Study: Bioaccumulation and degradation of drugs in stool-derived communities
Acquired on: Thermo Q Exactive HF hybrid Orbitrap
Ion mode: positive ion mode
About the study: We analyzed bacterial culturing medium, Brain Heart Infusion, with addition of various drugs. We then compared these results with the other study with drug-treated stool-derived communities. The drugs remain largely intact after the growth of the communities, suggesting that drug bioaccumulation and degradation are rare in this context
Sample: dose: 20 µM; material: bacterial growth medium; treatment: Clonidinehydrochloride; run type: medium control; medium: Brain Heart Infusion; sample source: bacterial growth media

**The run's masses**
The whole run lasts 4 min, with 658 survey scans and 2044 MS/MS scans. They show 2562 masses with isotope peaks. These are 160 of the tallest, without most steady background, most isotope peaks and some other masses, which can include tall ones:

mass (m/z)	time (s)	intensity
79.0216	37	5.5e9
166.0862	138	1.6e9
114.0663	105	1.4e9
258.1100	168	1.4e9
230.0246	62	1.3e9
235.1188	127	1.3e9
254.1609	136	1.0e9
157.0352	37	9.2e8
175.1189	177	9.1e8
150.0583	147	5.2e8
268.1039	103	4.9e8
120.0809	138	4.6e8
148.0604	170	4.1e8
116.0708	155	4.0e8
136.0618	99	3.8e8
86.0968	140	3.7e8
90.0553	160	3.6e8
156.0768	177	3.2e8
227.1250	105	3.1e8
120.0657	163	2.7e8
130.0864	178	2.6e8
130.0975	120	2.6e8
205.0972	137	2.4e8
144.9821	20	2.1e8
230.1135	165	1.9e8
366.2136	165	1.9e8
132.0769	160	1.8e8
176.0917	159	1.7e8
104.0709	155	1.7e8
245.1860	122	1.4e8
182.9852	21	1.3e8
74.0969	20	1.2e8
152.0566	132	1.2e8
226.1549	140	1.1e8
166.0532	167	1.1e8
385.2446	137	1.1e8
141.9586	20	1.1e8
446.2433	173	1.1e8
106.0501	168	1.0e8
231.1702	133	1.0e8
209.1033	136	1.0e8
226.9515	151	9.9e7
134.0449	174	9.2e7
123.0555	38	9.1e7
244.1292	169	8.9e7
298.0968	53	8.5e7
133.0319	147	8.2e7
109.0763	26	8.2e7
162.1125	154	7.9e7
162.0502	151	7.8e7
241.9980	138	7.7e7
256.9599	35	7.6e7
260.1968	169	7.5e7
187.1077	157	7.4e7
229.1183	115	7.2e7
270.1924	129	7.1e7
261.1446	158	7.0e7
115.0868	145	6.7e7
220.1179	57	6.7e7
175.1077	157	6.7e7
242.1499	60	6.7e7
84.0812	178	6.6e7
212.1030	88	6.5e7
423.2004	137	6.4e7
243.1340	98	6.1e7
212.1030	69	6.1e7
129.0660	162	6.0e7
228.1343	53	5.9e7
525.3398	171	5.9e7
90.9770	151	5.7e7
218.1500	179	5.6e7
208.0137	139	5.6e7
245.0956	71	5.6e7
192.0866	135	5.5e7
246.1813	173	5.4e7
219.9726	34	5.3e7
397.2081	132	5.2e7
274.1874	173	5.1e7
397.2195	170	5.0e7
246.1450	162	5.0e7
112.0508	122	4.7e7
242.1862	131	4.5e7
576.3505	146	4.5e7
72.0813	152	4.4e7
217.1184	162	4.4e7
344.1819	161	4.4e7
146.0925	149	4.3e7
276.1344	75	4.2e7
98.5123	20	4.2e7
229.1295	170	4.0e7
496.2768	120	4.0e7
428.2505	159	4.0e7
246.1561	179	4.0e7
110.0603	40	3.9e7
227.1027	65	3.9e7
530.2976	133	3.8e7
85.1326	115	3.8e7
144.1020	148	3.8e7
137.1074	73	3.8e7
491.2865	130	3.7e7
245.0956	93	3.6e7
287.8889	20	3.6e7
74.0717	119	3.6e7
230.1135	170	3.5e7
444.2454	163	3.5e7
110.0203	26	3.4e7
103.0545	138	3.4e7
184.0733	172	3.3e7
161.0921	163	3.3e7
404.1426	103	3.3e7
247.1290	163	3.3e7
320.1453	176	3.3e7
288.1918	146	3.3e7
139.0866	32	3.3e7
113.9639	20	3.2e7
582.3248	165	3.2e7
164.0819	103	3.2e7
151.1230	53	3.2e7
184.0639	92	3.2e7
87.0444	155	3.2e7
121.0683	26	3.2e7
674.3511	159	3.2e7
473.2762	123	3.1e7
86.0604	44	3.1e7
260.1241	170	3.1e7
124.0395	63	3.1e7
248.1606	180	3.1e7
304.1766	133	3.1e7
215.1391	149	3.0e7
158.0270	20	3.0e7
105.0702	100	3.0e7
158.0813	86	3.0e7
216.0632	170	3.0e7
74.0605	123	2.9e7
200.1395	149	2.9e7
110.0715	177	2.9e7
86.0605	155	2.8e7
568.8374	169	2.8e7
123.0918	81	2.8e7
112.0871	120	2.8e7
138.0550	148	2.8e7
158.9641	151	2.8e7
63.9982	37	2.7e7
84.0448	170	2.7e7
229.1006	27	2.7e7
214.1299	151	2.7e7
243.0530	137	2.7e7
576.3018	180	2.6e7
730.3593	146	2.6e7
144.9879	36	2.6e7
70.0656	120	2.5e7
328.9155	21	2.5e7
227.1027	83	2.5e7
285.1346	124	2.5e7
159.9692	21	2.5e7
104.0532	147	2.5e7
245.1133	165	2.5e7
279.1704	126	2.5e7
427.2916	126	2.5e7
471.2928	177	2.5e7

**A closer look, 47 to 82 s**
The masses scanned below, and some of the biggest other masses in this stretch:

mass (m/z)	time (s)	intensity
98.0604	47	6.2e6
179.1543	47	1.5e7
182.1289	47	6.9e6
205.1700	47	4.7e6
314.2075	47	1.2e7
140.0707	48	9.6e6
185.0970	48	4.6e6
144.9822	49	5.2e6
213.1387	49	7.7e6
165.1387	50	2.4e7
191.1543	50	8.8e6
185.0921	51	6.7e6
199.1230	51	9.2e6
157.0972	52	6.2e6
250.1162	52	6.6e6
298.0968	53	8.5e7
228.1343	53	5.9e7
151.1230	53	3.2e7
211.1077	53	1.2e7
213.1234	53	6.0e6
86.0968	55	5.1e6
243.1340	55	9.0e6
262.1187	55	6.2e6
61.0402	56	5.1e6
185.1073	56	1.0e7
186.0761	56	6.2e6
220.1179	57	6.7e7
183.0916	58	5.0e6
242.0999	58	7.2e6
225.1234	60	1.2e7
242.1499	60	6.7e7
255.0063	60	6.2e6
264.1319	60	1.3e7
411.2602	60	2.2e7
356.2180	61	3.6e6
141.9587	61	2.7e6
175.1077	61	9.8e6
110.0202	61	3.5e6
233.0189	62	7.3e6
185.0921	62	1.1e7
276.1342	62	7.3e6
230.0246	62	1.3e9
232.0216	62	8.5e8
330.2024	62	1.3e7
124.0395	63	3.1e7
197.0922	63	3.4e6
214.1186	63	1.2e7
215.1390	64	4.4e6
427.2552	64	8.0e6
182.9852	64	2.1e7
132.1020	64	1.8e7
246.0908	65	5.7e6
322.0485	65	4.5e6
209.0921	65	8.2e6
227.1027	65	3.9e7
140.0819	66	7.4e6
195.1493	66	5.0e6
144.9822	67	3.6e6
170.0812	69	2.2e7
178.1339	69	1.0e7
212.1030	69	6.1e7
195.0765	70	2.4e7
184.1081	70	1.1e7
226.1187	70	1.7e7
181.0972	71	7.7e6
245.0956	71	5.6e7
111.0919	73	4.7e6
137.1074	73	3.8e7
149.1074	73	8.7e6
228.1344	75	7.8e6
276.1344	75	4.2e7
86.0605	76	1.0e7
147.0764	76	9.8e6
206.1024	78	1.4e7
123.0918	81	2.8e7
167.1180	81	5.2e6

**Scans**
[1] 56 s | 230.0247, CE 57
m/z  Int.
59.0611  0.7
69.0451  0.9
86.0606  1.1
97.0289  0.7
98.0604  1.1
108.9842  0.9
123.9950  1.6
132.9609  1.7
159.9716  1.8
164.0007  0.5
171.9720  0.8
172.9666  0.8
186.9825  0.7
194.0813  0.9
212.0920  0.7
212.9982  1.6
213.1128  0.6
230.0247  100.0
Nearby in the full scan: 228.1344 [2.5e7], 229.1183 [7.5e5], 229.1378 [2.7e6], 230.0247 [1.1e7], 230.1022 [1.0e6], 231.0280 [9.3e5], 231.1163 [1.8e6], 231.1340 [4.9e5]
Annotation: Likely clonidine, Clc1cccc(Cl)c1N=C1NCCN1 (C9H9Cl2N3, [M+H]+). Confidence 0.80. Class: Benzene and substituted derivatives.
Ranked candidates for C9H9Cl2N3 [M+H]+: 0.80 clonidine, Clc1cccc(Cl)c1N=C1NCCN1; 0.05 N-(2,3-dichlorophenyl)-4,5-dihydro-1H-imidazol-2-amine, Clc1cccc(NC2=NCCN2)c1Cl; 0.15 other
Peak assignments: 230.0247 C9H10Cl2N3+ (precursor); 212.9982 C9H7Cl2N2+ (loss of NH3); 186.9825 C7H5Cl2N2+ (loss of C2H5N); 172.9666 C6H3Cl2N2+ (loss of C3H7N); 171.9720 C7H4Cl2N+ (loss of C2H6N2); 159.9716 C6H4Cl2N+ (loss of C3H6N2); 132.9609 C5H3Cl2+ (loss of C4H7N3); 123.9950 C6H3ClN+; 69.0451 C3H5N2+; 59.0611 C2H7N2+

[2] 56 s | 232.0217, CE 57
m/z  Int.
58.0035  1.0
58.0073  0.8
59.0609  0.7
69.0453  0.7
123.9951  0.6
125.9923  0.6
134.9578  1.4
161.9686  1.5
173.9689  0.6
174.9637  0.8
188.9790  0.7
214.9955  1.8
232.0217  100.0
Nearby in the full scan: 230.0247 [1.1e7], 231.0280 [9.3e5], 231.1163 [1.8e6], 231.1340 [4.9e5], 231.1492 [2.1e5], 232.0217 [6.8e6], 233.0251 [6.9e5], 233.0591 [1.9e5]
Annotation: Ion formula C9H10Cl2N3+; adduct and structure open. The selected precursor is its M+2 isotope peak.

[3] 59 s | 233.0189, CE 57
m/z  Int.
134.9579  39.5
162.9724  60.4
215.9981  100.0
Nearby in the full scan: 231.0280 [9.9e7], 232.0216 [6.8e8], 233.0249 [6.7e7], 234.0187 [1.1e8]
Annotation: Reads as inorganic or metal-containing ion. Confidence 0.80. The spectrum may be mixed.

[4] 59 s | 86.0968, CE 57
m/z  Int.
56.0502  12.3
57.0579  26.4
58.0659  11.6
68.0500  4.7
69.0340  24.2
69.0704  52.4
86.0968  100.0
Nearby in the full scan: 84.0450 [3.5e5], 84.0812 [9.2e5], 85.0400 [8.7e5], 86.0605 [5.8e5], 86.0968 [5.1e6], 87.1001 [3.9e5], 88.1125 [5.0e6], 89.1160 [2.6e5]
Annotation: C5H12N+; most likely C5H11N as [M+H]+. No structure assigned. Confidence 0.80.
Ranked candidates for C5H11N [M+H]+: 0.15 pentan-2-imine, CCCC(C)=N; 0.10 Piperidine, C1CCNCC1; 0.75 other
Peak assignments: 86.0968 C5H12N+ (precursor); 69.0704 C5H9+ (loss of NH3); 58.0659 C3H8N+ (loss of C2H4); 56.0502 C3H6N+ (loss of C2H6)

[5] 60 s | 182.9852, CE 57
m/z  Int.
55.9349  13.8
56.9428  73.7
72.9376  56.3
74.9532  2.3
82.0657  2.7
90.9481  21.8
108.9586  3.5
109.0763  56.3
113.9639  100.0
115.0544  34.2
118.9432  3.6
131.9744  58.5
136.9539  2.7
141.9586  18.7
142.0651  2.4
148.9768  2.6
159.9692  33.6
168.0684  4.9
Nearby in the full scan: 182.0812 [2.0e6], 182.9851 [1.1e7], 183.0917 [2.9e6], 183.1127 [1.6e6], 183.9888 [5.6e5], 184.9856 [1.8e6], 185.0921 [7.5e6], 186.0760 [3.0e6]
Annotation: Reads as inorganic or metal-containing ion. Confidence 0.80.

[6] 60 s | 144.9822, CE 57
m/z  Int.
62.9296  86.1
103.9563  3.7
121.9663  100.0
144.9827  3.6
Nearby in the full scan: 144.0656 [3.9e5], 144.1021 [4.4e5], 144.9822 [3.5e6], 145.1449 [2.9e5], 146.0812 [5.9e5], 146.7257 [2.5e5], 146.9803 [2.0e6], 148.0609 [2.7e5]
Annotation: Reads as inorganic or metal-containing ion. Confidence 0.80.

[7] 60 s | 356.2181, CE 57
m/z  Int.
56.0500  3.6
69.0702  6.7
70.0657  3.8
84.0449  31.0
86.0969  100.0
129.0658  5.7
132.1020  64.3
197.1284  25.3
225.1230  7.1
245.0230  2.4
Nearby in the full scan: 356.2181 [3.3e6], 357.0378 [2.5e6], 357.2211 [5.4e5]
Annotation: Ion formula C17H30N3O5+; adduct and structure open. Confidence 1.00.
Peak assignments: 225.1230 C11H17N2O3+; 197.1284 C10H17N2O2+; 132.1020 C6H14NO2+; 129.0658 C5H9N2O2+; 86.0969 C5H12N+; 84.0449 C4H6NO+; 69.0702 C5H9+

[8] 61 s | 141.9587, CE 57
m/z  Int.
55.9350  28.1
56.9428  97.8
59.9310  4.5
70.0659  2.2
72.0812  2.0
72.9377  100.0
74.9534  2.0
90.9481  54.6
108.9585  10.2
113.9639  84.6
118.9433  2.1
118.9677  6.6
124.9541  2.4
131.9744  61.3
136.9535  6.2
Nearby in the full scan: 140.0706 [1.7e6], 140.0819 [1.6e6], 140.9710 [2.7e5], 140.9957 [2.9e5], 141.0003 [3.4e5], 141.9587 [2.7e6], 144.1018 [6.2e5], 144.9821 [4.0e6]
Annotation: Reads as inorganic or metal-containing ion. Confidence 0.80.

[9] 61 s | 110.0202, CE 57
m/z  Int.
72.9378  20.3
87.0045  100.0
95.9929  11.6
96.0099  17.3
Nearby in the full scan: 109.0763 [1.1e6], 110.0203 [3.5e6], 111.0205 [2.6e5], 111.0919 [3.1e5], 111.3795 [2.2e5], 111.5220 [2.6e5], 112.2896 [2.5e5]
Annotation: Reads as inorganic or metal-containing ion. A better scan would help confirm this. Confidence 0.90.

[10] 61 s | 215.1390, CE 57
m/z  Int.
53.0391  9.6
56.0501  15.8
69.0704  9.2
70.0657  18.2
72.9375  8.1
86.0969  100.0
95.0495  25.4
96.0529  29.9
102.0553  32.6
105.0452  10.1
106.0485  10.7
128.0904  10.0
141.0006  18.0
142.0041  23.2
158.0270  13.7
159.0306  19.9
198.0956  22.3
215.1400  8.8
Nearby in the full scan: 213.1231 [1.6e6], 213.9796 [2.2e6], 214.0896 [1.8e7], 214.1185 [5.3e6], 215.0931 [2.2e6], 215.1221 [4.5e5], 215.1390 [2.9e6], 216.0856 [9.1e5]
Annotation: C10H19N2O3+; most likely C10H18N2O3 as [M+H]+. No structure assigned. Confidence 0.76.
Peak assignments: 215.1400 C10H19N2O3+ (precursor); 105.0452 C6H5N2+; 102.0553 C4H8NO2+; 95.0495 C6H7O+; 86.0969 C5H12N+; 70.0657 C4H8N+; 69.0704 C5H9+; 56.0501 C3H6N+; 53.0391 C4H5+

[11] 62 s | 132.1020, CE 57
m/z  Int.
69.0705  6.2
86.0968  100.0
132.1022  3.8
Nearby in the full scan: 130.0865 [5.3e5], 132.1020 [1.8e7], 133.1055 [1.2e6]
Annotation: Ion formula C6H14NO2+; adduct and structure open. Confidence 1.00. Class: Carboxylic acids and derivatives. Possibly formed in the source.
Peak assignments: 132.1022 C6H14NO2+ (precursor); 86.0968 C5H12N+ (loss of CH2O2); 69.0705 C5H9+ (loss of CH5NO2)

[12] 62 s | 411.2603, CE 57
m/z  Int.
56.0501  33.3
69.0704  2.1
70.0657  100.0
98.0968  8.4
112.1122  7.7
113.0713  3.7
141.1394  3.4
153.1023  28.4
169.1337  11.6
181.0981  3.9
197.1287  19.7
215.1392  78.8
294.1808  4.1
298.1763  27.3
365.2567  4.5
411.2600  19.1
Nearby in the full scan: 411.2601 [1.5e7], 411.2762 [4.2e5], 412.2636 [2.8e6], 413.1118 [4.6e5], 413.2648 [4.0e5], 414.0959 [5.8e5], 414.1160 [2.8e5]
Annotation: C20H35N4O5+; most likely C20H34N4O5 as [M+H]+. No structure assigned. Confidence 0.98. Class: Polypeptides.
Peak assignments: 411.2600 C20H35N4O5+ (precursor); 365.2567 C19H33N4O3+ (loss of CH2O2); 298.1763 C14H24N3O4+; 215.1392 C10H19N2O3+; 197.1287 C10H17N2O2+; 169.1337 C9H17N2O+; 153.1023 C8H13N2O+; 112.1122 C7H14N+; 98.0968 C6H12N+; 70.0657 C4H8N+; 56.0501 C3H6N+

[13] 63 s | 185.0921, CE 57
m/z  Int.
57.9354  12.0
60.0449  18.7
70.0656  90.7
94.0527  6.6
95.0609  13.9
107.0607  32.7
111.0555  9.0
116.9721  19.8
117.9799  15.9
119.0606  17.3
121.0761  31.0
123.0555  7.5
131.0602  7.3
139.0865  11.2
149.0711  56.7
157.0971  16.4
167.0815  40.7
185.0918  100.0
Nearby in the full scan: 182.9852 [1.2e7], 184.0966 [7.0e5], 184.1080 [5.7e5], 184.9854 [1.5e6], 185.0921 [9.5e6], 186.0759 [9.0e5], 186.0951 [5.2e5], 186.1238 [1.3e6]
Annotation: Tentatively O=C1NC(CO)C(=O)N2CCCC12 or a related isomer (C8H12N2O3, [M+H]+). Confidence 0.58.
Peak assignments: 185.0918 C8H13N2O3+ (precursor); 167.0815 C8H11N2O2+ (loss of H2O); 157.0971 C7H13N2O2+ (loss of CO); 149.0711 C8H9N2O+ (loss of 2 H2O); 139.0865 C7H11N2O+ (loss of CH2O2); 131.0602 C8H7N2+ (loss of 3 H2O); 123.0555 C6H7N2O+ (loss of C2H6O2); 121.0761 C7H9N2+ (loss of CH2O2 + H2O); 119.0606 C7H7N2+; 111.0555 C5H7N2O+ (loss of C3H6O2); 107.0607 C6H7N2+ (loss of C2H6O3); 95.0609 C5H7N2+ (loss of C3H6O3); 70.0656 C4H8N+; 60.0449 C2H6NO+

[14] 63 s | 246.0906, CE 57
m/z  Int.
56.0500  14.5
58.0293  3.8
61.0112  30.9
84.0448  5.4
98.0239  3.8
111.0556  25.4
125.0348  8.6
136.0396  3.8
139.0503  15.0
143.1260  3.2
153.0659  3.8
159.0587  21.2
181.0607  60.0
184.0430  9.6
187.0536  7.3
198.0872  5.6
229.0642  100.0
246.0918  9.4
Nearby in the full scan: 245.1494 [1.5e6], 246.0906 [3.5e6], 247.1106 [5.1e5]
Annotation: C9H16N3O3S+; most likely C9H15N3O3S as [M+H]+. No structure assigned. Confidence 0.96.
Ranked candidates for C9H15N3O3S [M+H]+: 0.17 CSCCC1NC(=O)C(CC(N)=O)NC1=O (in silico); 0.83 other
Peak assignments: 246.0918 C9H16N3O3S+ (precursor); 229.0642 C9H13N2O3S+ (loss of NH3); 198.0872 C8H12N3O3+ (loss of CH4S); 187.0536 C7H11N2O2S+ (loss of C2H5NO); 184.0430 C8H10NO2S+ (loss of CH6N2O); 181.0607 C8H9N2O3+; 159.0587 C6H11N2OS+ (loss of C3H5NO2); 139.0503 C6H7N2O2+; 125.0348 C5H5N2O2+; 111.0556 C5H7N2O+; 84.0448 C4H6NO+; 61.0112 C2H5S+; 56.0500 C3H6N+

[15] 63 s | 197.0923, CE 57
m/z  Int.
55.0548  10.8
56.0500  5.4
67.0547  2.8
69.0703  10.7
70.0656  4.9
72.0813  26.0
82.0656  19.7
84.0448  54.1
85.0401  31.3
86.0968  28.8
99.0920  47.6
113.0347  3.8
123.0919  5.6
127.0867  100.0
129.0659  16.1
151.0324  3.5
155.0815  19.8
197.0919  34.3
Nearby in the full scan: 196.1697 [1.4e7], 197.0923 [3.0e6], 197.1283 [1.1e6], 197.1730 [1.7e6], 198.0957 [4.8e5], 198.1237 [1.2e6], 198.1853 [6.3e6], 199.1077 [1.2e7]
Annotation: Ion formula C9H13N2O3+; adduct and structure open. Confidence 0.92.
Peak assignments: 197.0919 C9H13N2O3+ (precursor); 155.0815 C7H11N2O2+ (loss of C2H2O); 129.0659 C5H9N2O2+ (loss of C4H4O); 127.0867 C6H11N2O+ (loss of C3H2O2); 123.0919 C7H11N2+ (loss of C2H2O3); 99.0920 C5H11N2+ (loss of C4H2O3); 85.0401 C3H5N2O+; 84.0448 C4H6NO+; 82.0656 C5H8N+; 72.0813 C4H10N+; 70.0656 C4H8N+; 69.0703 C5H9+; 56.0500 C3H6N+; 55.0548 C4H7+

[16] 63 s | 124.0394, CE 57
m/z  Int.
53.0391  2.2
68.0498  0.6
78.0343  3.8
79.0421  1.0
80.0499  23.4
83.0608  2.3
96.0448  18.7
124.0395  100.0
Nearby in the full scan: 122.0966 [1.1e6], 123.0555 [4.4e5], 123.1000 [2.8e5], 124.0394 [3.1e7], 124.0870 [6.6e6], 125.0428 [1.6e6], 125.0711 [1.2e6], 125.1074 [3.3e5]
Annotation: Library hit: nicotinic acid; C6H5NO2; [M+H]+; O=C(O)c1cccnc1. Could also be Isonicotinic acid (O=C(O)c1ccncc1). Class: Organoheterocyclic compounds > Pyridines and derivatives.
Peak assignments: 124.0395 C6H6NO2+ (precursor); 96.0448 C5H6NO+ (loss of CO); 80.0499 C5H6N+ (loss of CO2); 78.0343 C5H4N+ (loss of CH2O2); 68.0498 C4H6N+ (loss of C2O2); 53.0391 C4H5+ (loss of C2HNO2)

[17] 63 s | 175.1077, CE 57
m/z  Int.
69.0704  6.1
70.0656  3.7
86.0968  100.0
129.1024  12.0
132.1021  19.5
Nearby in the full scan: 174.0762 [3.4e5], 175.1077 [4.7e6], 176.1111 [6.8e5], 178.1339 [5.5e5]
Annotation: Tentatively 2-(carbamoylamino)-3-methylpentanoic acid, CCC(C)C(NC(N)=O)C(=O)O or a related isomer (C7H14N2O3, [M+H]+). Confidence 0.51. Class: Carboxylic acids and derivatives.
Ranked candidates for C7H14N2O3 [M+H]+: 0.40 2-(carbamoylamino)-3-methylpentanoic acid, CCC(C)C(NC(N)=O)C(=O)O; 0.04 CC(C)CC(NC(N)=O)C(=O)O; 0.56 other
Peak assignments: 132.1021 C6H14NO2+ (loss of HNCO); 129.1024 C6H13N2O+ (loss of CH2O2); 86.0968 C5H12N+ (loss of C2H3NO3); 69.0704 C5H9+

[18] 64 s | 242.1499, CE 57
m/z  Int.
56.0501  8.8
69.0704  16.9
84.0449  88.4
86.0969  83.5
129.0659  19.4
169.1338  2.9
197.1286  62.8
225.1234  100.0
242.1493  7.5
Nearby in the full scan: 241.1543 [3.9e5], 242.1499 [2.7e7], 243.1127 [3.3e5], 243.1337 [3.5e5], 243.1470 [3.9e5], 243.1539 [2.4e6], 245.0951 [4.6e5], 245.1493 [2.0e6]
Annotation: Tentatively CC(C)CC1NC(=O)C(CCC(N)=O)NC1=O or a related isomer (C11H19N3O3, [M+H]+). Confidence 0.63. Class: Carboxylic acids and derivatives.
Peak assignments: 242.1493 C11H20N3O3+ (precursor); 225.1234 C11H17N2O3+ (loss of NH3); 197.1286 C10H17N2O2+ (loss of CH3NO); 129.0659 C5H9N2O2+; 86.0969 C5H12N+; 84.0449 C4H6NO+; 69.0704 C5H9+; 56.0501 C3H6N+

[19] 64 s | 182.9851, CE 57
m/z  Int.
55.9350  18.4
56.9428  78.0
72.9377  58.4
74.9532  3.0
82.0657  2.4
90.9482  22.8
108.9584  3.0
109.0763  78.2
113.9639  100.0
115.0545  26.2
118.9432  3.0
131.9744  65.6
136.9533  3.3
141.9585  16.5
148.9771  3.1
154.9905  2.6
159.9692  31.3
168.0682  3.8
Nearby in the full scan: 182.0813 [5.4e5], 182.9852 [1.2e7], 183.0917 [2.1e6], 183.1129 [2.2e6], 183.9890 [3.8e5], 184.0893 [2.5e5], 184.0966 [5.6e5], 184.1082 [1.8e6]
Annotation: Reads as inorganic or metal-containing ion. Confidence 0.80.

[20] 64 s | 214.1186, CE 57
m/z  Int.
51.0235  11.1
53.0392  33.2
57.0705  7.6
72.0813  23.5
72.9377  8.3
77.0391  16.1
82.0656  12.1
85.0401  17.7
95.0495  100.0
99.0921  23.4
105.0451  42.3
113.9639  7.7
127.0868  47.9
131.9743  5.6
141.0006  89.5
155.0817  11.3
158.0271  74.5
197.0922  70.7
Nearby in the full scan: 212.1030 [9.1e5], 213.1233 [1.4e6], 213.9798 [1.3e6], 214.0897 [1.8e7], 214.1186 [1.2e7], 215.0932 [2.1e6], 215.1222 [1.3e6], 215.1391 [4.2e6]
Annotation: C9H16N3O3+; most likely C9H15N3O3 as [M+H]+. No structure assigned. Confidence 0.95. Class: Carboxylic acids and derivatives.
Ranked candidates for C9H15N3O3 [M+H]+: 0.14 2-[(2S,5S)-3,6-dioxo-5-propan-2-ylpiperazin-2-yl]acetamide, CC(C)C1NC(=O)C(CC(N)=O)NC1=O (in silico); 0.03 N-[1-(2,5-dioxoimidazolidin-4-yl)-2-methylpropyl]acetamide, CC(=O)NC(C(C)C)C1NC(=O)NC1=O; 0.83 other
Peak assignments: 197.0922 C9H13N2O3+ (loss of NH3); 155.0817 C7H11N2O2+ (loss of C2H5NO); 127.0868 C6H11N2O+ (loss of C3H5NO2); 105.0451 C6H5N2+; 99.0921 C5H11N2+; 95.0495 C6H7O+; 85.0401 C3H5N2O+; 82.0656 C5H8N+; 77.0391 C6H5+; 72.0813 C4H10N+; 57.0705 C4H9+; 53.0392 C4H5+; 51.0235 C4H3+

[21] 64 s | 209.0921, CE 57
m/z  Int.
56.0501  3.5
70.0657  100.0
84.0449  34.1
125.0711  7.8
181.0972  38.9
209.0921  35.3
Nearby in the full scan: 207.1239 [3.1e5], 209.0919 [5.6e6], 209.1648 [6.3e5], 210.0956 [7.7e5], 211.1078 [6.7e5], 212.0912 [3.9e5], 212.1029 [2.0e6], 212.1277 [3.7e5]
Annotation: Ion formula C10H13N2O3+; adduct and structure open. Confidence 1.00. Class: Carboxylic acids and derivatives.
Peak assignments: 209.0921 C10H13N2O3+ (precursor); 181.0972 C9H13N2O2+ (loss of CO); 125.0711 C6H9N2O+ (loss of C4H4O2); 84.0449 C4H6NO+; 70.0657 C4H8N+

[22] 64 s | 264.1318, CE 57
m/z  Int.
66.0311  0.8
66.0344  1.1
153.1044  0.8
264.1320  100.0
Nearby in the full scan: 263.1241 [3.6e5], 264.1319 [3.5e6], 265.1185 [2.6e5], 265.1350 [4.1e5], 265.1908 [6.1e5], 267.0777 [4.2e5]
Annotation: Elutes with scan 18, and the two masses fit one molecule, C11H19N3O3, as [M+H]+ there and [M+Na]+ here. Tentatively CC(C)CC1NC(=O)C(CCC(N)=O)NC1=O or a related isomer (C11H19N3O3, [M+Na]+). Confidence 0.59. Class: Carboxylic acids and derivatives. Another ion of the same compound would help confirm this.
Peak assignments: 264.1320 C11H19N3NaO3+ (precursor); 66.0344 C4H4N+; 66.0311 C2H5NNa+

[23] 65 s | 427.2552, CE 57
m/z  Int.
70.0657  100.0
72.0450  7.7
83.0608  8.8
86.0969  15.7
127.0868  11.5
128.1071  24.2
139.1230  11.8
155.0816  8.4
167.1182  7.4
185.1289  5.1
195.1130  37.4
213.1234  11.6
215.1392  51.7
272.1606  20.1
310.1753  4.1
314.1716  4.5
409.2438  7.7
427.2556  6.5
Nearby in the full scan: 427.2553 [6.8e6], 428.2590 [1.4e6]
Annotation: C20H35N4O6+; most likely C20H34N4O6 as [M+H]+. No structure assigned. Confidence 0.89. Class: Polypeptides.
Ranked candidates for C20H34N4O6 [M+H]+: 0.12 CC(=O)NC(CC(C)C)C(=O)NCC(=O)N1CCCC1C(=O)NC(C(=O)O)C(C)C (in silico); 0.88 other
Peak assignments: 427.2556 C20H35N4O6+ (precursor); 314.1716 C14H24N3O5+; 272.1606 C12H22N3O4+; 215.1392 C10H19N2O3+; 213.1234 C10H17N2O3+; 195.1130 C10H15N2O2+; 185.1289 C9H17N2O2+; 167.1182 C9H15N2O+; 155.0816 C7H11N2O2+; 139.1230 C8H15N2+; 128.1071 C7H14NO+; 127.0868 C6H11N2O+; 86.0969 C5H12N+; 83.0608 C4H7N2+; 72.0450 C3H6NO+; 70.0657 C4H8N+

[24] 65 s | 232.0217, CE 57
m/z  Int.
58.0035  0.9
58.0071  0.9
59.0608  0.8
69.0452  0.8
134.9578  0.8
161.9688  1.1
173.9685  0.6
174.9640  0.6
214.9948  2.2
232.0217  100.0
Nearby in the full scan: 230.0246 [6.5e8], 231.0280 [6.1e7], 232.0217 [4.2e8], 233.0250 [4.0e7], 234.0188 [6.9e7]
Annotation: Ion formula C9H10Cl2N3+; adduct and structure open. The selected precursor is its M+2 isotope peak.

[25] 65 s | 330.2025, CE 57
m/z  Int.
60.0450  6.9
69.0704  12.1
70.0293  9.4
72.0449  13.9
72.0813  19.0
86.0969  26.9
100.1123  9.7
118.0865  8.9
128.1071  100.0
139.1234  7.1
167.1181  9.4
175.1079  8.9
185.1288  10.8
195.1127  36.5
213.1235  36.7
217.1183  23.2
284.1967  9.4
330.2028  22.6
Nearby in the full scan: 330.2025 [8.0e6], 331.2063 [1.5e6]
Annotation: C15H28N3O5+; most likely C15H27N3O5 as [M+H]+. No structure assigned. Confidence 0.86. Class: Carboxylic acids and derivatives.
Peak assignments: 330.2028 C15H28N3O5+ (precursor); 284.1967 C14H26N3O3+ (loss of CH2O2); 217.1183 C9H17N2O4+; 213.1235 C10H17N2O3+; 195.1127 C10H15N2O2+; 185.1288 C9H17N2O2+; 175.1079 C7H15N2O3+; 167.1181 C9H15N2O+; 139.1234 C8H15N2+; 128.1071 C7H14NO+; 118.0865 C5H12NO2+; 100.1123 C6H14N+; 86.0969 C5H12N+; 72.0813 C4H10N+; 72.0449 C3H6NO+; 70.0293 C3H4NO+; 69.0704 C5H9+; 60.0450 C2H6NO+

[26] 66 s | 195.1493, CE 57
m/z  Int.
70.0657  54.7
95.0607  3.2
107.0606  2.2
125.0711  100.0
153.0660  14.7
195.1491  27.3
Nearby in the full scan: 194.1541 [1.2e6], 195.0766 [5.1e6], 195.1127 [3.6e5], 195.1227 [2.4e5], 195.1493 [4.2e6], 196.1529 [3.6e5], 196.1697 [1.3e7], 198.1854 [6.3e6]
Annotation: Ion formula C11H19N2O+; adduct and structure open. Confidence 0.98.
Peak assignments: 195.1491 C11H19N2O+ (precursor); 125.0711 C6H9N2O+ (loss of C5H10); 70.0657 C4H8N+

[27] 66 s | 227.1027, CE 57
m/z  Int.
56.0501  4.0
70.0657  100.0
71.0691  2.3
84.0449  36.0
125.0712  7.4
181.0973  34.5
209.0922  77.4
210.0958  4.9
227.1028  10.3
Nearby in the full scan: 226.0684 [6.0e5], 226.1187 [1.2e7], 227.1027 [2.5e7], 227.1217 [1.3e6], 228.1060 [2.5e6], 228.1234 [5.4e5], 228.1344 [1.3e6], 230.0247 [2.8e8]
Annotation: Tentatively Cyclo(Pro-Glu), O=C(O)CCC1NC(=O)C2CCCN2C1=O or a related isomer (C10H14N2O4, [M+H]+). Confidence 0.63. Class: Carboxylic acids and derivatives.
Peak assignments: 227.1028 C10H15N2O4+ (precursor); 209.0922 C10H13N2O3+ (loss of H2O); 181.0973 C9H13N2O2+ (loss of CH2O2); 125.0712 C6H9N2O+; 84.0449 C4H6NO+; 70.0657 C4H8N+; 56.0501 C3H6N+

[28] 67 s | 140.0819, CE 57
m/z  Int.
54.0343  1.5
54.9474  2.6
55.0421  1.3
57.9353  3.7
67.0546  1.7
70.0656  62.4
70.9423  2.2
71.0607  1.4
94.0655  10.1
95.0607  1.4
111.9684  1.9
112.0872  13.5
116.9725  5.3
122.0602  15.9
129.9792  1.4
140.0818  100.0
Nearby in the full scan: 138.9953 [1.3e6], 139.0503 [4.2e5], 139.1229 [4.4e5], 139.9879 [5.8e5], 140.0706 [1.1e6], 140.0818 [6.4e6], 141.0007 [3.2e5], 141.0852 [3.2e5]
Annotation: C6H10N3O+; most likely C6H9N3O as [M+H]+. No structure assigned. Confidence 0.96.
Ranked candidates for C6H9N3O [M+H]+: 0.25 2-amino-5-ethylidene-1-methylimidazol-4-one, CC=C1C(=O)NC(=N)N1C; 0.75 other
Peak assignments: 140.0818 C6H10N3O+ (precursor); 112.0872 C5H10N3+ (loss of CO); 70.0656 C4H8N+ (loss of C2H2N2O)

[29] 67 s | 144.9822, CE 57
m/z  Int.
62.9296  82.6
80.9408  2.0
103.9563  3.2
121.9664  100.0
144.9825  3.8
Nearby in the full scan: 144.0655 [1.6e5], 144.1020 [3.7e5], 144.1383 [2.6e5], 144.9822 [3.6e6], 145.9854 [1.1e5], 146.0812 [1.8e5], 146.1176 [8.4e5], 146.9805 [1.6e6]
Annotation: Reads as inorganic or metal-containing ion. Confidence 0.80.

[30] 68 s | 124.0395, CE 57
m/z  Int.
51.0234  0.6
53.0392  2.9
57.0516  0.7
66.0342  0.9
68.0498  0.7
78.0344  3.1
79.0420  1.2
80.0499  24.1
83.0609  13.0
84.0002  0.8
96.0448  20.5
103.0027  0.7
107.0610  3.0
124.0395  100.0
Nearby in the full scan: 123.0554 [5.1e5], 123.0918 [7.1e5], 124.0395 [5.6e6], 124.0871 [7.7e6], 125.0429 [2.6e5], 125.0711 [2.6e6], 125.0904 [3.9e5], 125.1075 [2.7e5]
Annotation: Likely nicotinic acid, O=C(O)c1cccnc1 (C6H5NO2, [M+H]+). Confidence 0.72. Class: Pyridines and derivatives. The spectrum may be mixed.
Ranked candidates for C6H5NO2 [M+H]+: 0.72 nicotinic acid, O=C(O)c1cccnc1; 0.07 Isonicotinic acid, O=C(O)c1ccncc1; 0.03 1,4-dihydrofuro[3,4-b]pyrrol-6-one, O=C1OCc2cc[nH]c21; 0.18 other
Peak assignments: 124.0395 C6H6NO2+ (precursor); 96.0448 C5H6NO+ (loss of CO); 80.0499 C5H6N+ (loss of CO2); 78.0344 C5H4N+ (loss of CH2O2); 53.0392 C4H5+ (loss of C2HNO2)

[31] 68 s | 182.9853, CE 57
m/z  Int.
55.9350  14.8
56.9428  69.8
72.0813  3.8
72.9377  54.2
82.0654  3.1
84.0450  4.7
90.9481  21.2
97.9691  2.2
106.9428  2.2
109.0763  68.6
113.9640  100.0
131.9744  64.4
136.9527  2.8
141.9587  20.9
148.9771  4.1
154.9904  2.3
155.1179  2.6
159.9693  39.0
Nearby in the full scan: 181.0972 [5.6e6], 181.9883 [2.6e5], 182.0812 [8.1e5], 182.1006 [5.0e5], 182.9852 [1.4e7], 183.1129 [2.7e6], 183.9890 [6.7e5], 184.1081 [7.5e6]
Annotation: Reads as inorganic or metal-containing ion. Confidence 0.80.

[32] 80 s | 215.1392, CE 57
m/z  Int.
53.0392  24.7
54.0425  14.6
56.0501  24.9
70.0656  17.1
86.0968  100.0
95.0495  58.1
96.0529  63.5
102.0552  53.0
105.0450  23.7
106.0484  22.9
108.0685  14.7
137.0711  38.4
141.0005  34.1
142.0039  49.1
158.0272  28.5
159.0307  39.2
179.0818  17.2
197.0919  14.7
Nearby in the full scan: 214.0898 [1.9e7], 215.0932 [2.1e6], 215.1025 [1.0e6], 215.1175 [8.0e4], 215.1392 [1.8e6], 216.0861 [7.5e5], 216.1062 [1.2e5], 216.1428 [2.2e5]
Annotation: This mass peaks at the same time as that of scan 23, whose fragments include this mass, so it may be a piece broken off in the ion source. From this scan alone: C10H19N2O3+; most likely C10H18N2O3 as [M+H]+. No structure assigned. Confidence 0.72. Class: Carboxylic acids and derivatives. The spectrum may be mixed.
Peak assignments: 137.0711 C7H9N2O+; 108.0685 C6H8N2+•; 105.0450 C6H5N2+; 102.0552 C4H8NO2+; 95.0495 C6H7O+; 86.0968 C5H12N+; 70.0656 C4H8N+; 56.0501 C3H6N+; 53.0392 C4H5+

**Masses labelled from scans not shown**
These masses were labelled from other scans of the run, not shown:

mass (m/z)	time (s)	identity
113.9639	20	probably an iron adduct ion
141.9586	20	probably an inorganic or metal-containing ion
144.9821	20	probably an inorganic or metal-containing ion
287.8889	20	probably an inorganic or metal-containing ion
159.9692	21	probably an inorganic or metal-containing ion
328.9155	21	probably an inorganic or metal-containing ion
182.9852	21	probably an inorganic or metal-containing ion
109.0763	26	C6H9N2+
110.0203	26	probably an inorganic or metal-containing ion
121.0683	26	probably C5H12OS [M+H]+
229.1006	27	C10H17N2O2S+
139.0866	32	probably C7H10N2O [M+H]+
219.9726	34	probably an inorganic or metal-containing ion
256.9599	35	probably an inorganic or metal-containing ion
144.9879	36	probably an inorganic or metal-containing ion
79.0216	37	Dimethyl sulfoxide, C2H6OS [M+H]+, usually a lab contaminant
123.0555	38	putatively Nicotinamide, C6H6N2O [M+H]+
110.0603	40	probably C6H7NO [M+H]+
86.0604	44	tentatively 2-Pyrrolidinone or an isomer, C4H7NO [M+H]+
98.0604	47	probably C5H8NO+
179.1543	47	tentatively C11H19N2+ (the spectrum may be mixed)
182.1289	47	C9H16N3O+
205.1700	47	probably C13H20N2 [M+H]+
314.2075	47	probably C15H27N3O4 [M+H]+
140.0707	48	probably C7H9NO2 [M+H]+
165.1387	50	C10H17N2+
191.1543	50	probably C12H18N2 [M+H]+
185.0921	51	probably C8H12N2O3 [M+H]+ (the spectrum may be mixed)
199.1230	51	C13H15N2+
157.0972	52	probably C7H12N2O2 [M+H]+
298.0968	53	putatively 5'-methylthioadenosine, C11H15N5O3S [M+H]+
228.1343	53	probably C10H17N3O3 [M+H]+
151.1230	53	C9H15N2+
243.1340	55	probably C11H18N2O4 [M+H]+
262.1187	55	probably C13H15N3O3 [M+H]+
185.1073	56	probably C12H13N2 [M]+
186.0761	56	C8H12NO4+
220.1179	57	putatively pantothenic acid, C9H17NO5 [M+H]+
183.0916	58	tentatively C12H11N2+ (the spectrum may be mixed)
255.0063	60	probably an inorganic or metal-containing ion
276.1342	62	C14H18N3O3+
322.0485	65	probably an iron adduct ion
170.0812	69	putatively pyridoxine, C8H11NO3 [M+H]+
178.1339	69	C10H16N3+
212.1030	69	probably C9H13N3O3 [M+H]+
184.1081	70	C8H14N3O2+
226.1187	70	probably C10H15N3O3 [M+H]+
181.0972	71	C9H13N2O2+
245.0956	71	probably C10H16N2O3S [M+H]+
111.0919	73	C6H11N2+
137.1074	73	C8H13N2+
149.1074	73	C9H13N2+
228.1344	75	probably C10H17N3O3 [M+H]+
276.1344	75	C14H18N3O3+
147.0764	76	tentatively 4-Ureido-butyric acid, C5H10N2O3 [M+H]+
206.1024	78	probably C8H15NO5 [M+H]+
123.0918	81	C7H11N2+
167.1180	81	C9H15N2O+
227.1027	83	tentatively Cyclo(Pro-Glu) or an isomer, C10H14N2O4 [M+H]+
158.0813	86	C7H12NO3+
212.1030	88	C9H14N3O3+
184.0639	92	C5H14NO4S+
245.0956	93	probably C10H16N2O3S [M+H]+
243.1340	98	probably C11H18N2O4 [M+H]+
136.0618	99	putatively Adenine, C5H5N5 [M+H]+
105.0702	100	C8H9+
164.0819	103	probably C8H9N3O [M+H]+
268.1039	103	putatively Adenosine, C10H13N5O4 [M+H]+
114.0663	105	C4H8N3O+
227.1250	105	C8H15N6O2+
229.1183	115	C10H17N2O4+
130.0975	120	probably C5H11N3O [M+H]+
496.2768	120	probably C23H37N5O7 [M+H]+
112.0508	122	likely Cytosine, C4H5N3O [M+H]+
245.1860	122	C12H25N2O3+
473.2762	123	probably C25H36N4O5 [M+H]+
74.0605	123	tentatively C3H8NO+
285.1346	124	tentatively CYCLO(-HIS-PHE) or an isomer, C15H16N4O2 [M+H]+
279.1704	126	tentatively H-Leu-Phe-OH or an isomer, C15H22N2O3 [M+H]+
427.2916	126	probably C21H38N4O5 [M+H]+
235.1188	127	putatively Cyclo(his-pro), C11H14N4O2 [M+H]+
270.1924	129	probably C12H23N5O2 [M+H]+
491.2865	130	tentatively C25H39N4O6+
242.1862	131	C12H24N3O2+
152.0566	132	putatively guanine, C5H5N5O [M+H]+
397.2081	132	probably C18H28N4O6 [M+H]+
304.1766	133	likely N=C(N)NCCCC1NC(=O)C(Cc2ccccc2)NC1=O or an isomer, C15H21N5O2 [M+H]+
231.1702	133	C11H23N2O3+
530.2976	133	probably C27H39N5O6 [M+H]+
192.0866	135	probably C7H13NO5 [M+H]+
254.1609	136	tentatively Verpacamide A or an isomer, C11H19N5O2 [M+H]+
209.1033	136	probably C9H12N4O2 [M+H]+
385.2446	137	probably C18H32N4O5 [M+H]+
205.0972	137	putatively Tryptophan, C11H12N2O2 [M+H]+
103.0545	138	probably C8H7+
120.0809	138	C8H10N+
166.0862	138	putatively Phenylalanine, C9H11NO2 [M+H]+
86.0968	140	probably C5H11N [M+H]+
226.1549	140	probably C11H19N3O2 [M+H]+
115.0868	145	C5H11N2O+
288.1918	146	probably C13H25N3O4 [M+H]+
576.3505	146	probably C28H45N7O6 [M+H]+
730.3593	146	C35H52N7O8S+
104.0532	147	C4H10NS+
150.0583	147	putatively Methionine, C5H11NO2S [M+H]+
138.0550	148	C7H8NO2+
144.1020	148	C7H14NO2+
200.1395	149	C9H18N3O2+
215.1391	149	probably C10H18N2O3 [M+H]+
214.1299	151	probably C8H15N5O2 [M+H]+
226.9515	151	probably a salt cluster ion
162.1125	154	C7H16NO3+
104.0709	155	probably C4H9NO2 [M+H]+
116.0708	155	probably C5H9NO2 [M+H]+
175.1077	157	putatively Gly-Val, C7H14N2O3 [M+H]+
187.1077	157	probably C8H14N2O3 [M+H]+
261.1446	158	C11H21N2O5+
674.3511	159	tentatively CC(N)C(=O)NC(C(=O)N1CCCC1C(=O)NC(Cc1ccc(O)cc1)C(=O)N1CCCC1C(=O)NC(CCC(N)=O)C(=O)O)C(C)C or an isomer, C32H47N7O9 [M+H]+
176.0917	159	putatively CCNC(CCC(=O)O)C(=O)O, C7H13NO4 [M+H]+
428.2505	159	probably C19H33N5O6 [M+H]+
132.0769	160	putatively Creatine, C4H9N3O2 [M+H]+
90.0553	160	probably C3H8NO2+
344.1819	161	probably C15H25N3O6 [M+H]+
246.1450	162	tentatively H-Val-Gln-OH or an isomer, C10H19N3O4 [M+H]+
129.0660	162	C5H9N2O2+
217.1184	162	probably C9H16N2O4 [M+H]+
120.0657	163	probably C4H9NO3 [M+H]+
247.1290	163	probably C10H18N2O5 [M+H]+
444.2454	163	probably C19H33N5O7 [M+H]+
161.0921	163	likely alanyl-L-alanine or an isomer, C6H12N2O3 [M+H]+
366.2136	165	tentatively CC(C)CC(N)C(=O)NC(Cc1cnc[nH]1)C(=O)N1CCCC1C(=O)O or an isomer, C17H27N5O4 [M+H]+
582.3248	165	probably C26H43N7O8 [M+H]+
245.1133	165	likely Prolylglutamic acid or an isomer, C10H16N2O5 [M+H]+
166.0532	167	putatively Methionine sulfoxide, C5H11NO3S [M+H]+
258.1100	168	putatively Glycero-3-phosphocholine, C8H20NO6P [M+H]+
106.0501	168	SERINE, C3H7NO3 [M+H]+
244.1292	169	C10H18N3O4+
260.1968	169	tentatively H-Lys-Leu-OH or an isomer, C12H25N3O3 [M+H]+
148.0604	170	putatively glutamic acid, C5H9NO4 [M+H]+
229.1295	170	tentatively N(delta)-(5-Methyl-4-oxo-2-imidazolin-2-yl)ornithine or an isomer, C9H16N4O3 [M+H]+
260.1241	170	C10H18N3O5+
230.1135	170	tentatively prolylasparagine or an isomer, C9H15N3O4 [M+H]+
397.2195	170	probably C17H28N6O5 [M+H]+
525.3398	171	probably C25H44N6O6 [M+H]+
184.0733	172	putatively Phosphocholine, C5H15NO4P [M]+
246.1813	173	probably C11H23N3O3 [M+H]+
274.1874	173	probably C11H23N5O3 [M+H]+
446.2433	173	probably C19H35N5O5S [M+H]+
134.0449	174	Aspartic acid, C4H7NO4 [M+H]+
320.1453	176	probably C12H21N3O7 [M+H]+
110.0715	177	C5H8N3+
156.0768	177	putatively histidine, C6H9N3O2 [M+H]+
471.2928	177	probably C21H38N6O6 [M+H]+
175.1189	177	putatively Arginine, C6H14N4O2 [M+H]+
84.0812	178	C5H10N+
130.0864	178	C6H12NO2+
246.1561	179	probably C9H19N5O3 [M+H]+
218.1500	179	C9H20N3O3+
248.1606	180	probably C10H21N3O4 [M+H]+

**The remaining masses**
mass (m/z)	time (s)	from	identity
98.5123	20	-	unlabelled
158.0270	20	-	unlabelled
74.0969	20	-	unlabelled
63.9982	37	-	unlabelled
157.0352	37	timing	probably [2M+H]+ of the molecule that gives 79.0216 (Dimethyl sulfoxide), usually a lab contaminant
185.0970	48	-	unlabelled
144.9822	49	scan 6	probably an inorganic or metal-containing ion
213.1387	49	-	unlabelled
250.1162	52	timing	probably [M+Na]+ of the molecule that gives 228.1343 (C10H17N3O3)
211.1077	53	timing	probably [M+H-NH3]+ of the molecule that gives 228.1343 (C10H17N3O3)
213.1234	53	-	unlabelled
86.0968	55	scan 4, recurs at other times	probably C5H11N [M+H]+ (perhaps background, or a peak's tail)
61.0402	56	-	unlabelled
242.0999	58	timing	probably [M+Na]+ of the molecule that gives 220.1179 (putatively pantothenic acid)
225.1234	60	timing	probably [M+H-NH3]+ of the molecule that gives 242.1499 (tentatively CC(C)CC1NC(=O)C(CCC(N)=O)NC1=O or an isomer)
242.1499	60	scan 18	tentatively CC(C)CC1NC(=O)C(CCC(N)=O)NC1=O or an isomer, C11H19N3O3 [M+H]+
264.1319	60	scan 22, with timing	probably [M+Na]+ of the molecule that gives 242.1499 (tentatively CC(C)CC1NC(=O)C(CCC(N)=O)NC1=O or an isomer)
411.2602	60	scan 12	probably C20H34N4O5 [M+H]+
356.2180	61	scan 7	C17H30N3O5+
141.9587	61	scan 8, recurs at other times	probably an inorganic or metal-containing ion (perhaps background, or a peak's tail)
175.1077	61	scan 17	tentatively 2-(carbamoylamino)-3-methylpentanoic acid or an isomer, C7H14N2O3 [M+H]+
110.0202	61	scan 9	probably an inorganic or metal-containing ion
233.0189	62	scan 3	probably an inorganic or metal-containing ion
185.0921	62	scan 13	tentatively O=C1NC(CO)C(=O)N2CCCC12 or an isomer, C8H12N2O3 [M+H]+
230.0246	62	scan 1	likely clonidine, C9H9Cl2N3 [M+H]+
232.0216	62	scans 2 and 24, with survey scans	probably an isotope peak of 230.0246
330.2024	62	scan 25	probably C15H27N3O5 [M+H]+
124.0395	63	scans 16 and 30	putatively nicotinic acid or an isomer, C6H5NO2 [M+H]+
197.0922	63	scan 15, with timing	probably [M+H-NH3]+ of the molecule that gives 214.1186 (C9H15N3O3)
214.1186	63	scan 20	probably C9H15N3O3 [M+H]+
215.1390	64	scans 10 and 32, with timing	C10H19N2O3+, probably an in-source fragment of the molecule that gives 427.2552 (C20H34N4O6)
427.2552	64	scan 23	probably C20H34N4O6 [M+H]+
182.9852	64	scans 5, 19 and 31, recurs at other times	probably an inorganic or metal-containing ion (perhaps background, or a peak's tail)
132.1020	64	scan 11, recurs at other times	C6H14NO2+ (perhaps background, or a peak's tail)
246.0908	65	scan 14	probably C9H15N3O3S [M+H]+
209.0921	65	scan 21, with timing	probably [M+H-H2O]+ of the molecule that gives 227.1027 (tentatively Cyclo(Pro-Glu) or an isomer)
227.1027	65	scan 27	tentatively Cyclo(Pro-Glu) or an isomer, C10H14N2O4 [M+H]+
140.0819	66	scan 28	probably C6H9N3O [M+H]+
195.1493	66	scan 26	C11H19N2O+
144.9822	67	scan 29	probably an inorganic or metal-containing ion
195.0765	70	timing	probably [M+H-NH3]+ of the molecule that gives 212.1030 (C9H13N3O3)
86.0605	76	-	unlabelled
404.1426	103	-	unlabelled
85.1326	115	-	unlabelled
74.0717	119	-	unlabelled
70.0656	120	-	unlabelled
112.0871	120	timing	probably [M+H-H2O]+ of the molecule that gives 130.0975 (C5H11N3O)
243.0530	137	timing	probably [M+K]+ of the molecule that gives 205.0972 (putatively Tryptophan)
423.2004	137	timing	probably [M+K]+ of the molecule that gives 385.2446 (C18H32N4O5)
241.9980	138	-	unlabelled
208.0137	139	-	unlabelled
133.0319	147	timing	probably [M+H-NH3]+ of the molecule that gives 150.0583 (putatively Methionine)
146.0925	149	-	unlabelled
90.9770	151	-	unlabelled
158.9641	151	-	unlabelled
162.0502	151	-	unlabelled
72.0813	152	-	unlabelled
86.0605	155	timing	probably [M+H-H2O]+ of the molecule that gives 104.0709 (C4H9NO2)
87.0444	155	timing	probably [M+H-NH3]+ of the molecule that gives 104.0709 (C4H9NO2)
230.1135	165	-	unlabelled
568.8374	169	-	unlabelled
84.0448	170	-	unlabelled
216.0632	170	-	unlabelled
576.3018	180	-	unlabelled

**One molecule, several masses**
- At 37 s, 2 masses probably come from one molecule, Dimethyl sulfoxide (C2H6OS), usually a lab contaminant: 79.0216 [M+H]+ and 157.0352 [2M+H]+.
- At 53 s, 3 masses probably come from one molecule, C10H17N3O3: 228.1343 [M+H]+, 250.1162 [M+Na]+ and 211.1077 [M+H-NH3]+.
- At 57 s, 2 masses probably come from one molecule, putatively pantothenic acid (C9H17NO5): 220.1179 [M+H]+ and 242.0999 [M+Na]+.
- At 60 s, 3 masses probably come from one molecule, tentatively CC(C)CC1NC(=O)C(CCC(N)=O)NC1=O or an isomer (C11H19N3O3): 242.1499 [M+H]+, 264.1319 [M+Na]+ and 225.1234 [M+H-NH3]+.
- At 63 s, 2 masses probably come from one molecule, C9H15N3O3: 214.1186 [M+H]+ and 197.0922 [M+H-NH3]+.
- At 64 s, 2 masses probably come from one molecule, C20H34N4O6: 427.2552 [M+H]+ and 215.1390 fragment.
- At 65 s, 2 masses probably come from one molecule, tentatively Cyclo(Pro-Glu) or an isomer (C10H14N2O4): 227.1027 [M+H]+ and 209.0921 [M+H-H2O]+.
- At 69 s, 2 masses probably come from one molecule, C9H13N3O3: 212.1030 [M+H]+ and 195.0765 [M+H-NH3]+.
- At 120 s, 2 masses probably come from one molecule, C5H11N3O: 130.0975 [M+H]+ and 112.0871 [M+H-H2O]+.
- At 137 s, 2 masses probably come from one molecule, C18H32N4O5: 385.2446 [M+H]+ and 423.2004 [M+K]+.
- At 137 s, 2 masses probably come from one molecule, putatively Tryptophan (C11H12N2O2): 205.0972 [M+H]+ and 243.0530 [M+K]+.
- At 147 s, 2 masses probably come from one molecule, putatively Methionine (C5H11NO2S): 150.0583 [M+H]+ and 133.0319 [M+H-NH3]+.
- At 155 s, 3 masses probably come from one molecule, C4H9NO2: 104.0709 [M+H]+, 86.0605 [M+H-H2O]+ and 87.0444 [M+H-NH3]+.